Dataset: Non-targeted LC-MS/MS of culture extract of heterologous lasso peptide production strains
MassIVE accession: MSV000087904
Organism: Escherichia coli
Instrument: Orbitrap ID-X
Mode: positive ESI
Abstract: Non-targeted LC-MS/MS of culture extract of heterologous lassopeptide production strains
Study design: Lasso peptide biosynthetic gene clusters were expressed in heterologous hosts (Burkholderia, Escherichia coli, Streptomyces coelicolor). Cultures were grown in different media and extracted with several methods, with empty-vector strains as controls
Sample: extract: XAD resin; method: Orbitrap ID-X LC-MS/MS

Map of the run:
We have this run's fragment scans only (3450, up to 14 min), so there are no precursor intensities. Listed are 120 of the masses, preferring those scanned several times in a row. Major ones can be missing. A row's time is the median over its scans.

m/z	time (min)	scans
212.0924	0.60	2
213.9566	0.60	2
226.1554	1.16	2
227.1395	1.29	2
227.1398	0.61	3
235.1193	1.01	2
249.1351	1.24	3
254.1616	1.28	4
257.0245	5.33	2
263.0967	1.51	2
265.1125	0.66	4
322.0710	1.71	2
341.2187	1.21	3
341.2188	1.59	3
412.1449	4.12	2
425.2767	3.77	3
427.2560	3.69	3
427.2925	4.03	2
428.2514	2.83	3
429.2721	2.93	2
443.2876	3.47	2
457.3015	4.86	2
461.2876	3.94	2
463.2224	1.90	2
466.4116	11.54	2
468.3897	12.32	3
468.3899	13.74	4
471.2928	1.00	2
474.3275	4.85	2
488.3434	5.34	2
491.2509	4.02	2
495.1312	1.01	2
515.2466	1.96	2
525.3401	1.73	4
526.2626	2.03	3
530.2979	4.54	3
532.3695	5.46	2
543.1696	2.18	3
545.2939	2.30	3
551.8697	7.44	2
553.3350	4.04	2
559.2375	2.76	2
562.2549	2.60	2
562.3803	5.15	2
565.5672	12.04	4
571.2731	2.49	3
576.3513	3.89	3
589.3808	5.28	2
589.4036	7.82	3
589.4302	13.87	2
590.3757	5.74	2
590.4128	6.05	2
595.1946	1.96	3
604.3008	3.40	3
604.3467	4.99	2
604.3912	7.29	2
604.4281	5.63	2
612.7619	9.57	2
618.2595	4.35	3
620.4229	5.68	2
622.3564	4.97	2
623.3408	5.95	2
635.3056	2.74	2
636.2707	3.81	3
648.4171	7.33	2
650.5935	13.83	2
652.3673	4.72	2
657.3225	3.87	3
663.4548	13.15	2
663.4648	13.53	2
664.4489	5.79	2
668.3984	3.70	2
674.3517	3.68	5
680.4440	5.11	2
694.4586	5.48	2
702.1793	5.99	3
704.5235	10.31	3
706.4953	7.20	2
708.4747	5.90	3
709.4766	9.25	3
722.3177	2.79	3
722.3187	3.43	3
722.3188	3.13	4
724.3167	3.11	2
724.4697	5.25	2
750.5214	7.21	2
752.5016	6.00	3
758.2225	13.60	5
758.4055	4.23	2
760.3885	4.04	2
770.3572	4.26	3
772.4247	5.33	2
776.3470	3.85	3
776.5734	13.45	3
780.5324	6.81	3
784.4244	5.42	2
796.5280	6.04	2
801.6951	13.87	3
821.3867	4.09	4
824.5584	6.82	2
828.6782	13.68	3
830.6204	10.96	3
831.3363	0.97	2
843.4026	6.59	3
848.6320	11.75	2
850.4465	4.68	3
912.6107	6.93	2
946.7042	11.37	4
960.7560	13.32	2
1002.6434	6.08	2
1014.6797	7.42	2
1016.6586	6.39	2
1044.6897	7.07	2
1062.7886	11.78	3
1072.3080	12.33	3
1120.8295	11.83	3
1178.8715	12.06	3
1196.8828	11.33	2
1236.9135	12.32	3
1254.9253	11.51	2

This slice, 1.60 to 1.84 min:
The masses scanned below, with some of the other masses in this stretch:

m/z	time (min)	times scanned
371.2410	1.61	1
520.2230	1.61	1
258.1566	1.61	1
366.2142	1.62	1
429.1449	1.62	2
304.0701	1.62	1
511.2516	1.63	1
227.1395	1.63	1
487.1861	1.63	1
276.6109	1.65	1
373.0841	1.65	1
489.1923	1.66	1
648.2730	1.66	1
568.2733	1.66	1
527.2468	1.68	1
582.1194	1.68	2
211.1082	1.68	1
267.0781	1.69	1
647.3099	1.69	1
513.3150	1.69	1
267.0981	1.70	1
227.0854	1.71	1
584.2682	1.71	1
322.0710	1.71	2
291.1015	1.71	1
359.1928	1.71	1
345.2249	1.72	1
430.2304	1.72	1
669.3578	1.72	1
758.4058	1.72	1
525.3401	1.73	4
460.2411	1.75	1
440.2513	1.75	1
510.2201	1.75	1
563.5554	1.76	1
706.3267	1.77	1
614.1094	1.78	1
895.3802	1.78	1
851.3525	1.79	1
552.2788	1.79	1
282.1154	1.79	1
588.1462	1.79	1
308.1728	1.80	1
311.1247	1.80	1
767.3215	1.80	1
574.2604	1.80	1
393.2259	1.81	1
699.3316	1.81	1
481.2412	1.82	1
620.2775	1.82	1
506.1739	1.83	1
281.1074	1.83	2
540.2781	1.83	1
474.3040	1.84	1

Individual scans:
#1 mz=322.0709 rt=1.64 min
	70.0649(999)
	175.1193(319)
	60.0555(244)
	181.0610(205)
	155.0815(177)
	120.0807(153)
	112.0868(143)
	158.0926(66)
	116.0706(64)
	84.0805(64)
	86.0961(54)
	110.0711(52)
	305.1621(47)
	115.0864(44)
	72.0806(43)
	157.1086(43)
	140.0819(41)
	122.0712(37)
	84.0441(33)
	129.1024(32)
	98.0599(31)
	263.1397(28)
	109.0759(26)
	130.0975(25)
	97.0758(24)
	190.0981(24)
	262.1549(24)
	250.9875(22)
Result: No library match. Formula: undetermined. Low-mass fragments fit 158.0926 C6H12N3O2+, 155.0815 C7H11N2O2+, 120.0807 C8H10N+, 116.0706 C5H10NO2+, 112.0868 C5H10N3+, 110.0711 C5H8N3+, 86.0961 C5H12N+, 84.0805 C5H10N+, 70.0649 C4H8N+.

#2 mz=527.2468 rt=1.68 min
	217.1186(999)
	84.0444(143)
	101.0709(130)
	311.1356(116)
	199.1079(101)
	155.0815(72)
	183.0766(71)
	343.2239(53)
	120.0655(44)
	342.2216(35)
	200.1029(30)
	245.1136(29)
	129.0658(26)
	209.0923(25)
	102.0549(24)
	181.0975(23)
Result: Likely formula C22H34N6O9 ([M+H]+, ion C22H35N6O9+). (p = 0.99). Class: Polypeptides.
Candidates for C22H34N6O9 [M+H]+, with the chance of each: CC(NC(=O)C1CCC(=O)N1)C(=O)NC(CCC(N)=O)C(=O)N1CCCC1C(=O)NC(C(=O)O)C(C)O (in silico) 0.18 | other 0.82
Assigned peaks: m/z 84.0444 C4H6NO+ | m/z 101.0709 C4H9N2O+ | m/z 120.0655 C4H10NO3+ | m/z 155.0815 C7H11N2O2+ | m/z 183.0766 C8H11N2O3+ | m/z 199.1079 C9H15N2O3+ | m/z 217.1186 C9H17N2O4+ | m/z 311.1356 C13H19N4O5+

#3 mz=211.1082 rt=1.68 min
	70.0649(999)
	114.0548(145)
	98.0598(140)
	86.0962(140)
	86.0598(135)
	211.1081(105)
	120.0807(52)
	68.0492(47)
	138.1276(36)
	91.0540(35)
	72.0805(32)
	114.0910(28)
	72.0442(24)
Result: Likely formula C10H14N2O3 ([M+H]+, ion C10H15N2O3+). (p = 0.97). Class: Carboxylic acids and derivatives.
Candidates for C10H14N2O3 [M+H]+, with the chance of each: Cyclic-Pro-hyp, O=C1C2CC(O)CN2C(=O)C2CCCN12 0.35 | other 0.65
Assigned peaks: m/z 68.0492 C4H6N+ | m/z 70.0649 C4H8N+ | m/z 86.0598 C4H8NO+ | m/z 86.0962 C5H12N+ | m/z 98.0598 C5H8NO+ | m/z 114.0548 C5H8NO2+ | m/z 120.0807 C8H10N+ | m/z 211.1081 C10H15N2O3+ precursor

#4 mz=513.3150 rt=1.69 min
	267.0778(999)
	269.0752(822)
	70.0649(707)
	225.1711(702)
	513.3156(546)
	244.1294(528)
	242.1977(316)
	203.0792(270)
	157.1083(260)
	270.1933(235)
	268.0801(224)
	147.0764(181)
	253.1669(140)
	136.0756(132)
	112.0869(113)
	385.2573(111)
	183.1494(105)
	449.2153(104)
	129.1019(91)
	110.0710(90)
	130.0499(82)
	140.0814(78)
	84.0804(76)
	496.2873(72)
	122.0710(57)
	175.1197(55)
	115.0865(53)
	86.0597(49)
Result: Likely formula C22H40N8O6 ([M+H]+, ion C22H41N8O6+). (p = 1.00). Class: Polypeptides.
Assigned peaks: m/z 70.0649 C4H8N+ | m/z 84.0804 C5H10N+ | m/z 86.0597 C4H8NO+ | m/z 110.0710 C5H8N3+ | m/z 112.0869 C5H10N3+ | m/z 115.0865 C5H11N2O+ | m/z 122.0710 C6H8N3+ | m/z 129.1019 C6H13N2O+ | m/z 130.0499 C5H8NO3+ | m/z 136.0756 C8H10NO+ | m/z 140.0814 C6H10N3O+ | m/z 147.0764 C5H11N2O3+ | m/z 157.1083 C6H13N4O+ | m/z 175.1197 C6H15N4O2+ | m/z 183.1494 C10H19N2O+ | m/z 225.1711 C11H21N4O+ | m/z 242.1977 C11H24N5O+ | m/z 244.1294 C10H18N3O4+ | m/z 253.1669 C12H21N4O2+ | m/z 267.0778 C15H11N2O3+ | m/z 270.1933 C12H24N5O2+ | m/z 496.2873 C22H38N7O6+ | m/z 513.3156 C22H41N8O6+ precursor

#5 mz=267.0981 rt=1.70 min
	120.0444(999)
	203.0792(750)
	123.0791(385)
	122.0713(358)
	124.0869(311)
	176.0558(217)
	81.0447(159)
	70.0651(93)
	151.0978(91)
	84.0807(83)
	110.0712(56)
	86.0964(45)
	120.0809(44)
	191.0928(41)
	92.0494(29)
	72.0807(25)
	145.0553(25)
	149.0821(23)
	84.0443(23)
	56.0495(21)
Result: Ion formula probably C12H15N2O5+. (p = 0.54).
Assigned peaks: m/z 70.0651 C4H8N+ | m/z 81.0447 C4H5N2+ | m/z 84.0807 C5H10N+ | m/z 120.0444 C7H6NO+ | m/z 120.0809 C8H10N+ | m/z 176.0558 C6H10NO5+

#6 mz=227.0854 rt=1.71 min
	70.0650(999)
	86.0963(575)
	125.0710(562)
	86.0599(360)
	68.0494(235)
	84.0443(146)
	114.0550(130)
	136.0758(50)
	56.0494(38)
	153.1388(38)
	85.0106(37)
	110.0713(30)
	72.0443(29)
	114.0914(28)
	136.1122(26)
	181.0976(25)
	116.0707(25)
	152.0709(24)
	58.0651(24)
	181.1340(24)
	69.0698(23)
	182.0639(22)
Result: The ion is C10H15N2O2S+. Another ion of the same compound would help confirm this. (p = 0.97).
Assigned peaks: m/z 68.0494 C4H6N+ | m/z 70.0650 C4H8N+ | m/z 84.0443 C4H6NO+ | m/z 86.0599 C4H8NO+ | m/z 86.0963 C5H12N+ | m/z 114.0550 C5H8NO2+ | m/z 125.0710 C6H9N2O+ | m/z 136.0758 C8H10NO+

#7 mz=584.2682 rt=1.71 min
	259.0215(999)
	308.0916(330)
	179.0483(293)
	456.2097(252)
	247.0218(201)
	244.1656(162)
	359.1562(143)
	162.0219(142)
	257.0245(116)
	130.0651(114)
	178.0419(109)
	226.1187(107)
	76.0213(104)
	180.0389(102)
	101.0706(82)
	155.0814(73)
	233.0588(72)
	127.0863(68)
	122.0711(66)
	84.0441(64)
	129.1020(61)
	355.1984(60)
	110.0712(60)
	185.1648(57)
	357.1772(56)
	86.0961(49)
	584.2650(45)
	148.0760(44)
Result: Likely formula C24H37N7O10 ([M+H]+, ion C24H38N7O10+). A better scan would help confirm this. (p = 0.73).
Candidates for C24H37N7O10 [M+H]+, with the chance of each: CC(NC(=O)C1CCCN1C(=O)C(CC(=O)O)NC(=O)CNC(=O)C(C)NC(=O)C1CCCN1C(=O)CN)C(=O)O 0.15 | other 0.85
Assigned peaks: m/z 84.0441 C4H6NO+ | m/z 86.0961 C5H12N+ | m/z 101.0706 C4H9N2O+ | m/z 110.0712 C5H8N3+ | m/z 122.0711 C6H8N3+ | m/z 127.0863 C6H11N2O+ | m/z 129.1020 C6H13N2O+ | m/z 130.0651 C9H8N+ | m/z 148.0760 C9H10NO+ | m/z 155.0814 C7H11N2O2+ | m/z 185.1648 C10H21N2O+ | m/z 226.1187 C10H16N3O3+ | m/z 244.1656 C11H22N3O3+ | m/z 308.0916 C18H14NO4+ | m/z 355.1984 C16H27N4O5+ | m/z 359.1562 C14H23N4O7+ | m/z 456.2097 C19H30N5O8+ | m/z 584.2650 C24H38N7O10+ precursor

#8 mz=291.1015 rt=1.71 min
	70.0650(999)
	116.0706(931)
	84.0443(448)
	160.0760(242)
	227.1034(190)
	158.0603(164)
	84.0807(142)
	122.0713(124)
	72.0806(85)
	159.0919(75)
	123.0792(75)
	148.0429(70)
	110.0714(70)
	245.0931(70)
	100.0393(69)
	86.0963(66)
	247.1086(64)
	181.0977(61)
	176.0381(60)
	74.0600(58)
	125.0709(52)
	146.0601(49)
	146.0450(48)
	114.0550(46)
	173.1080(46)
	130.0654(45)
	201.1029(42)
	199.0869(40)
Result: Likely formula C11H18N2O5S ([M+H]+, ion C11H19N2O5S+). (p = 0.99). Class: Carboxylic acids and derivatives.
Candidates for C11H18N2O5S [M+H]+, with the chance of each: CS(=O)CCC(NC=O)C(=O)N1CCCC1C(=O)O (in silico) 0.19 | CSCCC(NC(=O)O)C(=O)N1CCCC1C(=O)O (in silico) 0.05 | other 0.76
Assigned peaks: m/z 70.0650 C4H8N+ | m/z 72.0806 C4H10N+ | m/z 74.0600 C3H8NO+ | m/z 84.0443 C4H6NO+ | m/z 84.0807 C5H10N+ | m/z 86.0963 C5H12N+ | m/z 100.0393 C4H6NO2+ | m/z 114.0550 C5H8NO2+ | m/z 116.0706 C5H10NO2+ | m/z 125.0709 C6H9N2O+ | m/z 130.0654 C9H8N+ | m/z 146.0450 C5H8NO4+ | m/z 146.0601 C9H8NO+ | m/z 148.0429 C5H10NO2S+ | m/z 158.0603 C10H8NO+ | m/z 159.0919 C10H11N2+ | m/z 160.0760 C10H10NO+ | m/z 176.0381 C6H10NO3S+ | m/z 181.0977 C9H13N2O2+ | m/z 227.1034 C10H15N2O4+

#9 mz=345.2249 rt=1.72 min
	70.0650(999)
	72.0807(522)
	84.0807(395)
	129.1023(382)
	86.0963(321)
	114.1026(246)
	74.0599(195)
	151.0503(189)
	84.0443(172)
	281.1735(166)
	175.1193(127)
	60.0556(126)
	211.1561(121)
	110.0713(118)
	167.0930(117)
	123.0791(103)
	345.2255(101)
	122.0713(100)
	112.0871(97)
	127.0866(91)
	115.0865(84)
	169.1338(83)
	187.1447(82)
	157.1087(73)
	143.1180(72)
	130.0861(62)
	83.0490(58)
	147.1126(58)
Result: Likely formula C14H28N6O4 ([M+H]+, ion C14H29N6O4+). A better scan would help confirm this. (p = 0.83).
Assigned peaks: m/z 70.0650 C4H8N+ | m/z 72.0807 C4H10N+ | m/z 74.0599 C3H8NO+ | m/z 83.0490 C5H7O+ | m/z 84.0443 C4H6NO+ | m/z 84.0807 C5H10N+ | m/z 86.0963 C5H12N+ | m/z 110.0713 C5H8N3+ | m/z 112.0871 C5H10N3+ | m/z 114.1026 C5H12N3+ | m/z 115.0865 C5H11N2O+ | m/z 122.0713 C6H8N3+ | m/z 123.0791 C6H9N3+• | m/z 127.0866 C6H11N2O+ | m/z 129.1023 C6H13N2O+ | m/z 130.0861 C6H12NO2+ | m/z 143.1180 C7H15N2O+ | m/z 147.1126 C6H15N2O2+ | m/z 151.0503 C7H7N2O2+ | m/z 157.1087 C6H13N4O+ | m/z 167.0930 C7H11N4O+ | m/z 169.1338 C9H17N2O+ | m/z 175.1193 C6H15N4O2+ | m/z 187.1447 C9H19N2O2+ | m/z 211.1561 C10H19N4O+ | m/z 345.2255 C14H29N6O4+ precursor

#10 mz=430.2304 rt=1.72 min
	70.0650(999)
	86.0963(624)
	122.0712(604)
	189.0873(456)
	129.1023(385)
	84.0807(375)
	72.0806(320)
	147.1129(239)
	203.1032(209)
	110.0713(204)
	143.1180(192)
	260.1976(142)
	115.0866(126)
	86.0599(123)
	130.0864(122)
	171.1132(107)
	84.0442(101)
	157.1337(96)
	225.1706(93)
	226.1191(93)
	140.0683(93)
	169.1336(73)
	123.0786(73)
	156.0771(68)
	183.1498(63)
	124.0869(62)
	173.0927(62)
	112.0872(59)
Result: Ion formula probably C18H32N5O7+. (p = 0.59).
Assigned peaks: m/z 70.0650 C4H8N+ | m/z 72.0806 C4H10N+ | m/z 84.0442 C4H6NO+ | m/z 84.0807 C5H10N+ | m/z 86.0599 C4H8NO+ | m/z 86.0963 C5H12N+ | m/z 110.0713 C5H8N3+ | m/z 112.0872 C5H10N3+ | m/z 115.0866 C5H11N2O+ | m/z 122.0712 C6H8N3+ | m/z 124.0869 C6H10N3+ | m/z 129.1023 C6H13N2O+ | m/z 130.0864 C6H12NO2+ | m/z 143.1180 C7H15N2O+ | m/z 147.1129 C6H15N2O2+ | m/z 156.0771 C6H10N3O2+ | m/z 157.1337 C8H17N2O+ | m/z 169.1336 C9H17N2O+ | m/z 171.1132 C8H15N2O2+ | m/z 173.0927 C7H13N2O3+ | m/z 183.1498 C10H19N2O+ | m/z 189.0873 C7H13N2O4+ | m/z 203.1032 C8H15N2O4+ | m/z 225.1706 C11H21N4O+ | m/z 226.1191 C10H16N3O3+ | m/z 260.1976 C12H26N3O3+

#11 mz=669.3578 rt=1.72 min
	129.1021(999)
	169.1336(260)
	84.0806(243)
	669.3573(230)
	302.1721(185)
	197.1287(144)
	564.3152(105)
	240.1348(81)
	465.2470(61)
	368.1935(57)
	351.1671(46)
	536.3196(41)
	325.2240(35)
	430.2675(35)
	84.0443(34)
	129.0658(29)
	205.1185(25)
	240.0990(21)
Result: Likely formula C29H48N8O10 ([M+H]+, ion C29H49N8O10+). (p = 0.97). Class: Polypeptides.
Candidates for C29H48N8O10 [M+H]+, with the chance of each: CC(C)C(NC(=O)C1CCCN1C(=O)C(CCCCN)NC(=O)C(CCC(N)=O)NC(=O)C1CCC(=O)N1)C(=O)NC(CO)C(=O)O (in silico) 0.16 | other 0.84
Assigned peaks: m/z 84.0806 C5H10N+ | m/z 129.1021 C6H13N2O+ | m/z 169.1336 C9H17N2O+ | m/z 197.1287 C10H17N2O2+ | m/z 240.1348 C11H18N3O3+ | m/z 368.1935 C16H26N5O5+ | m/z 564.3152 C26H42N7O7+ | m/z 669.3573 C29H49N8O10+ precursor

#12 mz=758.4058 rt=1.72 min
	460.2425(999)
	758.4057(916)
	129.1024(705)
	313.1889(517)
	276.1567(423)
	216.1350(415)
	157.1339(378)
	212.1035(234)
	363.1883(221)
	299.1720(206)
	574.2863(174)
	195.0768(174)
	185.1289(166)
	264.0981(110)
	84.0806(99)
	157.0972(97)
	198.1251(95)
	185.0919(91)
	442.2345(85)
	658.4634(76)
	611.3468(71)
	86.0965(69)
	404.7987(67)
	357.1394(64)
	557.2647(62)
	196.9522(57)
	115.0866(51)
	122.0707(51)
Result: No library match. Formula: undetermined. Low-mass fragments fit 157.1339 C8H17N2O+, 157.0972 C7H13N2O2+, 129.1024 C6H13N2O+, 122.0707 C6H8N3+, 115.0866 C5H11N2O+, 86.0965 C5H12N+, 84.0806 C5H10N+.

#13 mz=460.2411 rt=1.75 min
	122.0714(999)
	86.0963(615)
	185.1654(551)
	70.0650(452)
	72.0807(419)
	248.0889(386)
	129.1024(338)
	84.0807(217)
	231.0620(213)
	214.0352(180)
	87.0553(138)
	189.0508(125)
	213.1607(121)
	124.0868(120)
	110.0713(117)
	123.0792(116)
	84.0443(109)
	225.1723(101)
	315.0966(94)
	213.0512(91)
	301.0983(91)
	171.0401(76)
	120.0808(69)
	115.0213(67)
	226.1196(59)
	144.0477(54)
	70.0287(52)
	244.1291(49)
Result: Likely formula C19H33N5O8 ([M+H]+, ion C19H34N5O8+). (p = 0.98). Class: Polypeptides.
Assigned peaks: m/z 70.0287 C3H4NO+ | m/z 70.0650 C4H8N+ | m/z 72.0807 C4H10N+ | m/z 84.0443 C4H6NO+ | m/z 84.0807 C5H10N+ | m/z 86.0963 C5H12N+ | m/z 87.0553 C3H7N2O+ | m/z 110.0713 C5H8N3+ | m/z 120.0808 C8H10N+ | m/z 122.0714 C6H8N3+ | m/z 123.0792 C6H9N3+• | m/z 124.0868 C6H10N3+ | m/z 129.1024 C6H13N2O+ | m/z 171.0401 C6H7N2O4+ | m/z 185.1654 C10H21N2O+ | m/z 189.0508 C6H9N2O5+ | m/z 213.0512 C8H9N2O5+ | m/z 213.1607 C11H21N2O2+ | m/z 226.1196 C10H16N3O3+ | m/z 231.0620 C8H11N2O6+ | m/z 244.1291 C10H18N3O4+

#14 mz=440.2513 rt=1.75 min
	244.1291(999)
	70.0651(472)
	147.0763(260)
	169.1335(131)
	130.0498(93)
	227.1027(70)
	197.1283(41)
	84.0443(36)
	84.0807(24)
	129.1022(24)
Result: Likely formula C20H33N5O6 ([M+H]+, ion C20H34N5O6+). (p = 1.00).
Candidates for C20H33N5O6 [M+H]+, with the chance of each: CC(C)C(NC(=O)C1CCCN1)C(=O)N1CCCC1C(=O)NC(CCC(N)=O)C(=O)O (in silico) 0.22 | other 0.78
Assigned peaks: m/z 70.0651 C4H8N+ | m/z 130.0498 C5H8NO3+ | m/z 147.0763 C5H11N2O3+ | m/z 169.1335 C9H17N2O+ | m/z 197.1283 C10H17N2O2+ | m/z 227.1027 C10H15N2O4+ | m/z 244.1291 C10H18N3O4+

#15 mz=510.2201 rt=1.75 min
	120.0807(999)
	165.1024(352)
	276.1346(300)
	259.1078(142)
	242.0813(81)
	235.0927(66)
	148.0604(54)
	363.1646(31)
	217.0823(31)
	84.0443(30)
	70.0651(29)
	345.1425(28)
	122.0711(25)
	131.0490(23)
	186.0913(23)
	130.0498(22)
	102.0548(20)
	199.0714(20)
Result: Likely formula C22H31N5O9 ([M+H]+, ion C22H32N5O9+). (p = 0.99).
Candidates for C22H31N5O9 [M+H]+, with the chance of each: NC(=O)CCC(NC(=O)C(N)Cc1ccccc1)C(=O)NC(CO)C(=O)NC(CCC(=O)O)C(=O)O (in silico) 0.22 | other 0.78
Assigned peaks: m/z 120.0807 C8H10N+ | m/z 148.0604 C5H10NO4+ | m/z 165.1024 C9H13N2O+ | m/z 235.0927 C8H15N2O6+ | m/z 242.0813 C14H12NO3+ | m/z 259.1078 C14H15N2O3+ | m/z 276.1346 C14H18N3O3+

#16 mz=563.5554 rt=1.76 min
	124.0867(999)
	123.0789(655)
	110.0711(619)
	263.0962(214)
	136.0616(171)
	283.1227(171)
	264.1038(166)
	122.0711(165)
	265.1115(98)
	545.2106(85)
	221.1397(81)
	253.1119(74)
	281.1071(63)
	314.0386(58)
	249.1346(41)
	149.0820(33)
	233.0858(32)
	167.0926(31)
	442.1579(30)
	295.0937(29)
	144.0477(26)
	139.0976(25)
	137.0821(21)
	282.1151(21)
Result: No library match. Formula: undetermined. Low-mass fragments fit 124.0867 C6H10N3+, 122.0711 C6H8N3+, 110.0711 C5H8N3+.

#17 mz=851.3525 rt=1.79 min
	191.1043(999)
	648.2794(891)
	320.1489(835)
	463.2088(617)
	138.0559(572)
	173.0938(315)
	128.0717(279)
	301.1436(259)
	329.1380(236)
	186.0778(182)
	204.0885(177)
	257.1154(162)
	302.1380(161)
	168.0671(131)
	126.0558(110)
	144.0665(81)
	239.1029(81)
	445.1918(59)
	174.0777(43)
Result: Likely formula C34H54N6O19 ([M+H]+, ion C34H55N6O19+). (p = 0.94). Class: Carboxylic acids and derivatives.
Candidates for C34H54N6O19 [M+H]+, with the chance of each: (NAG)(anNAM)-Aem, CC(=O)NC1C(OC2C3COC(O3)C(NC(C)=O)C2OC(C)C(=O)NC(C)C(=O)NC(CCC(=O)NC(CCCC(N)C(=O)O)C(=O)O)C(=O)O)OC(CO)C(O)C1O 0.06 | CC(=O)NC1C(OC2C3COC(O3)C(NC(C)=O)C2OC(C)C(=O)NC(C)C(=O)NC(CCC(=O)O)C(=O)NC(CCCC(N)C(=O)O)C(=O)O)OC(CO)C(O)C1O 0.05 | other 0.89
Assigned peaks: m/z 126.0558 C6H8NO2+ | m/z 128.0717 C6H10NO2+ | m/z 138.0559 C7H8NO2+ | m/z 144.0665 C6H10NO3+ | m/z 174.0777 C8H8N5+ | m/z 186.0778 C9H8N5+ | m/z 191.1043 C8H11N6+ | m/z 204.0885 C9H10N5O+ | m/z 239.1029 C11H15N2O4+ | m/z 257.1154 C12H13N6O+ | m/z 302.1380 C17H20NO4+ | m/z 320.1489 C17H22NO5+ | m/z 329.1380 C19H21O5+

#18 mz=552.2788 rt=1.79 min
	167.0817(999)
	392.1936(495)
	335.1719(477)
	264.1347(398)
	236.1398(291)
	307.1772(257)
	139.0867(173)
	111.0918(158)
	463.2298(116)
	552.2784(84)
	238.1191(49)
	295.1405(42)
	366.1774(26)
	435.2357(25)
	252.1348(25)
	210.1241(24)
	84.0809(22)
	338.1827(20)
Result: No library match. Formula: undetermined. Low-mass fragments fit 167.0817 C8H11N2O2+, 139.0867 C7H11N2O+, 111.0918 C6H11N2+.

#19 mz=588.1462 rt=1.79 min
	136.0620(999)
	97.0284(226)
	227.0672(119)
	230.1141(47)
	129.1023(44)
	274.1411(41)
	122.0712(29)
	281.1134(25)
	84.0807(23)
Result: Tentatively CC1(OP(=O)(O)OCC2OC(n3cnc4c(N)ncnc43)C(O)C2O)C(CO)OC(n2ccc(=O)[nH]c2=O)C1O or a related isomer (C20H26N7O12P, [M+H]+). (p = 0.51).
Assigned peaks: m/z 97.0284 C5H5O2+ | m/z 129.1023 C6H13N2O+ | m/z 136.0620 C5H6N5+

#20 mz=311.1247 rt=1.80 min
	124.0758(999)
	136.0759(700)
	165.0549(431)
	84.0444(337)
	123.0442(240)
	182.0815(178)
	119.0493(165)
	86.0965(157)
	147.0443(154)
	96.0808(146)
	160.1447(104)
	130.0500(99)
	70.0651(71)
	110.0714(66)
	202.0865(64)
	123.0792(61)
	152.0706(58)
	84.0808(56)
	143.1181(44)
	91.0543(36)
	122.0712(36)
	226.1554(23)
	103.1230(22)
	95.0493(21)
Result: [M+H]+ of C14H18N2O6, probably Glutamyltyrosine, NC(CCC(=O)NC(Cc1ccc(O)cc1)C(=O)O)C(=O)O. (p = 0.83). Class: Carboxylic acids and derivatives.
Candidates for C14H18N2O6 [M+H]+, with the chance of each: Glutamyltyrosine, NC(CCC(=O)NC(Cc1ccc(O)cc1)C(=O)O)C(=O)O 0.83 | other 0.17
Assigned peaks: m/z 70.0651 C4H8N+ | m/z 84.0444 C4H6NO+ | m/z 84.0808 C5H10N+ | m/z 86.0965 C5H12N+ | m/z 96.0808 C6H10N+ | m/z 119.0493 C8H7O+ | m/z 123.0442 C7H7O2+ | m/z 124.0758 C7H10NO+ | m/z 130.0500 C5H8NO3+ (piece *C(=O)CCC(N)C(=O)O) | m/z 136.0759 C8H10NO+ tyrosine immonium | m/z 143.1181 C7H15N2O+ | m/z 147.0443 C9H7O2+ | m/z 152.0706 C8H10NO2+ | m/z 165.0549 C9H9O3+ (piece *C(Cc1ccc(O)cc1)C(=O)O) | m/z 182.0815 C9H12NO3+ (piece *NC(Cc1ccc(O)cc1)C(=O)O) | m/z 202.0865 C12H12NO2+

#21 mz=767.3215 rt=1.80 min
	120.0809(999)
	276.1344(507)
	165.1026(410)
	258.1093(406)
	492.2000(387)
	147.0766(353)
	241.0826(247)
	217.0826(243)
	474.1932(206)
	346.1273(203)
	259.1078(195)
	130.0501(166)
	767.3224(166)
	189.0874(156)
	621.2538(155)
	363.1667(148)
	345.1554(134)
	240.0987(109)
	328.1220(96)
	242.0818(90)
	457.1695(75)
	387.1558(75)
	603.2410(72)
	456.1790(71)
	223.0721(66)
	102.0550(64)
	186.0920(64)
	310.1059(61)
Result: Likely formula C32H46N8O14 ([M+H]+, ion C32H47N8O14+). (p = 0.96).
Candidates for C32H46N8O14 [M+H]+, with the chance of each: NC(=O)CCC(NC(=O)C(CCC(=O)O)NC(=O)C(CCC(=O)O)NC(=O)C(CO)NC(=O)C(CCC(N)=O)NC(=O)C(N)Cc1ccccc1)C(=O)O 0.48 | other 0.52
Assigned peaks: m/z 102.0550 C4H8NO2+ | m/z 120.0809 C8H10N+ | m/z 130.0501 C5H8NO3+ | m/z 147.0766 C5H11N2O3+ | m/z 165.1026 C9H13N2O+ | m/z 186.0920 C12H12NO+ | m/z 189.0874 C7H13N2O4+ | m/z 242.0818 C14H12NO3+ | m/z 259.1078 C14H15N2O3+ | m/z 276.1344 C14H18N3O3+ | m/z 328.1220 C7H18N7O8+ | m/z 456.1790 C11H30N5O14+ | m/z 767.3224 C32H47N8O14+ precursor

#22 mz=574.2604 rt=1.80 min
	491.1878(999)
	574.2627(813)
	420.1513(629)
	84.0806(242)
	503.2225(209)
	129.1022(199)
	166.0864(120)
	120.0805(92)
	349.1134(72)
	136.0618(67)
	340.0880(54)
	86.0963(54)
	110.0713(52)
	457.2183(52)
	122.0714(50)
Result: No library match. Candidate ion formulas, none certain: C25H40N3O12+ 0.12. Low-mass fragments fit 136.0618 C5H6N5+, 129.1022 C6H13N2O+, 120.0805 C8H10N+, 110.0713 C5H8N3+, 86.0963 C5H12N+, 84.0806 C5H10N+.

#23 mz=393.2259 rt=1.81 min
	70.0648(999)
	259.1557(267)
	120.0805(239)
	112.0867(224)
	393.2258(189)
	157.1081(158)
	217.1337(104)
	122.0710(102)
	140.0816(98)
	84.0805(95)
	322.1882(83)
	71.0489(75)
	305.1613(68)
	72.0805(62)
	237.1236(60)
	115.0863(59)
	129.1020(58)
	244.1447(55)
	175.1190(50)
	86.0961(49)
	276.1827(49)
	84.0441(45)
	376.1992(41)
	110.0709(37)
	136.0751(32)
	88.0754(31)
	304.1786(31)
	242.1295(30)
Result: Likely CC(NC(=O)C(Cc1ccccc1)NC(=O)C(N)CCCN=C(N)N)C(=O)O or a close isomer (C18H28N6O4, [M+H]+). (p = 0.71).
Assigned peaks: m/z 70.0648 C4H8N+ | m/z 71.0489 C4H7O+ | m/z 72.0805 C4H10N+ | m/z 84.0441 C4H6NO+ | m/z 84.0805 C5H10N+ | m/z 86.0961 C5H12N+ | m/z 112.0867 C5H10N3+ | m/z 115.0863 C5H11N2O+ | m/z 120.0805 C8H10N+ | m/z 122.0710 C6H8N3+ | m/z 129.1020 C6H13N2O+ | m/z 140.0816 C6H10N3O+ | m/z 157.1081 C6H13N4O+ | m/z 175.1190 C6H15N4O2+ | m/z 217.1337 C13H17N2O+ | m/z 237.1236 C12H17N2O3+ | m/z 244.1447 C14H18N3O+ | m/z 259.1557 C14H19N4O+ | m/z 276.1827 C14H22N5O+ | m/z 305.1613 C15H21N4O3+ | m/z 322.1882 C15H24N5O3+ | m/z 376.1992 C18H26N5O4+ | m/z 393.2258 C18H29N6O4+ precursor

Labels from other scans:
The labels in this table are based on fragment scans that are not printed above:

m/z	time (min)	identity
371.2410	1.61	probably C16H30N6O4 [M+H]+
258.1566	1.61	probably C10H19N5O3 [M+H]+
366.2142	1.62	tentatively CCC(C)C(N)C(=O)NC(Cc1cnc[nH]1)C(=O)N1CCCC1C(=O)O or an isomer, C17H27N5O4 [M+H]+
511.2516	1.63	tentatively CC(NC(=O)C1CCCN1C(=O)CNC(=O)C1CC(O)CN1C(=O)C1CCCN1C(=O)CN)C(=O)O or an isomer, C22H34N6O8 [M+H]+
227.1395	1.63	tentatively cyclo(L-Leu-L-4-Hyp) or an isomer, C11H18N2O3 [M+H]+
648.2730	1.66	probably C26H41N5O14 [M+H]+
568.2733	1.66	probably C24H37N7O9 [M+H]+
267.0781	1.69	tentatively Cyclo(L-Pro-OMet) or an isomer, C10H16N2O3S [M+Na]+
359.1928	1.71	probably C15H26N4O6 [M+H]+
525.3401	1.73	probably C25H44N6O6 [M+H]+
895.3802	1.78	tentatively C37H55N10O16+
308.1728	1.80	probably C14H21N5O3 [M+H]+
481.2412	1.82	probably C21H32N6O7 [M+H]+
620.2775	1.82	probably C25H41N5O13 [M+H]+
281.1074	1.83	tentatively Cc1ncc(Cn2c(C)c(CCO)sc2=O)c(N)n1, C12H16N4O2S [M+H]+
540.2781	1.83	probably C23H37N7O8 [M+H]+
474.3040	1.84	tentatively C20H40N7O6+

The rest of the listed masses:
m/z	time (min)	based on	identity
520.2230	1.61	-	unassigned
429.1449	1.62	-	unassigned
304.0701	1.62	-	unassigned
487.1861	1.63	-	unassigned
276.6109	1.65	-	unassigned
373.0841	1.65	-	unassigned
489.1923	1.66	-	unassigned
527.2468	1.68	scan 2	probably C22H34N6O9 [M+H]+
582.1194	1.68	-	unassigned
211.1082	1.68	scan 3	probably C10H14N2O3 [M+H]+
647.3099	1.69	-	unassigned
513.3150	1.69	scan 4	probably C22H40N8O6 [M+H]+
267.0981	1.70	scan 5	tentatively C12H15N2O5+
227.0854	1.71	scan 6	probably C10H15N2O2S+
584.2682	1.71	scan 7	probably C24H37N7O10 [M+H]+
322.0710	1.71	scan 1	unassigned
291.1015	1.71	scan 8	probably C11H18N2O5S [M+H]+
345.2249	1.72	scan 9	probably C14H28N6O4 [M+H]+
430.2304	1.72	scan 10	tentatively C18H32N5O7+
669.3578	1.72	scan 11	probably C29H48N8O10 [M+H]+
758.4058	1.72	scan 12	unassigned
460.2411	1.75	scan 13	probably C19H33N5O8 [M+H]+
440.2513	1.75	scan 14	probably C20H33N5O6 [M+H]+
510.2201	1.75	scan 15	probably C22H31N5O9 [M+H]+
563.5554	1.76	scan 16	unassigned
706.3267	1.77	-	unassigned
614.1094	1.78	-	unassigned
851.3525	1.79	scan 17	probably C34H54N6O19 [M+H]+
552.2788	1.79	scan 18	unassigned
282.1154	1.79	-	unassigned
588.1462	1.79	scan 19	tentatively CC1(OP(=O)(O)OCC2OC(n3cnc4c(N)ncnc43)C(O)C2O)C(CO)OC(n2ccc(=O)[nH]c2=O)C1O or an isomer, C20H26N7O12P [M+H]+
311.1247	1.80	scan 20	likely Glutamyltyrosine, C14H18N2O6 [M+H]+
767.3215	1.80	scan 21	probably C32H46N8O14 [M+H]+
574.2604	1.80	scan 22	unassigned
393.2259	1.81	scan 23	likely CC(NC(=O)C(Cc1ccccc1)NC(=O)C(N)CCCN=C(N)N)C(=O)O or an isomer, C18H28N6O4 [M+H]+
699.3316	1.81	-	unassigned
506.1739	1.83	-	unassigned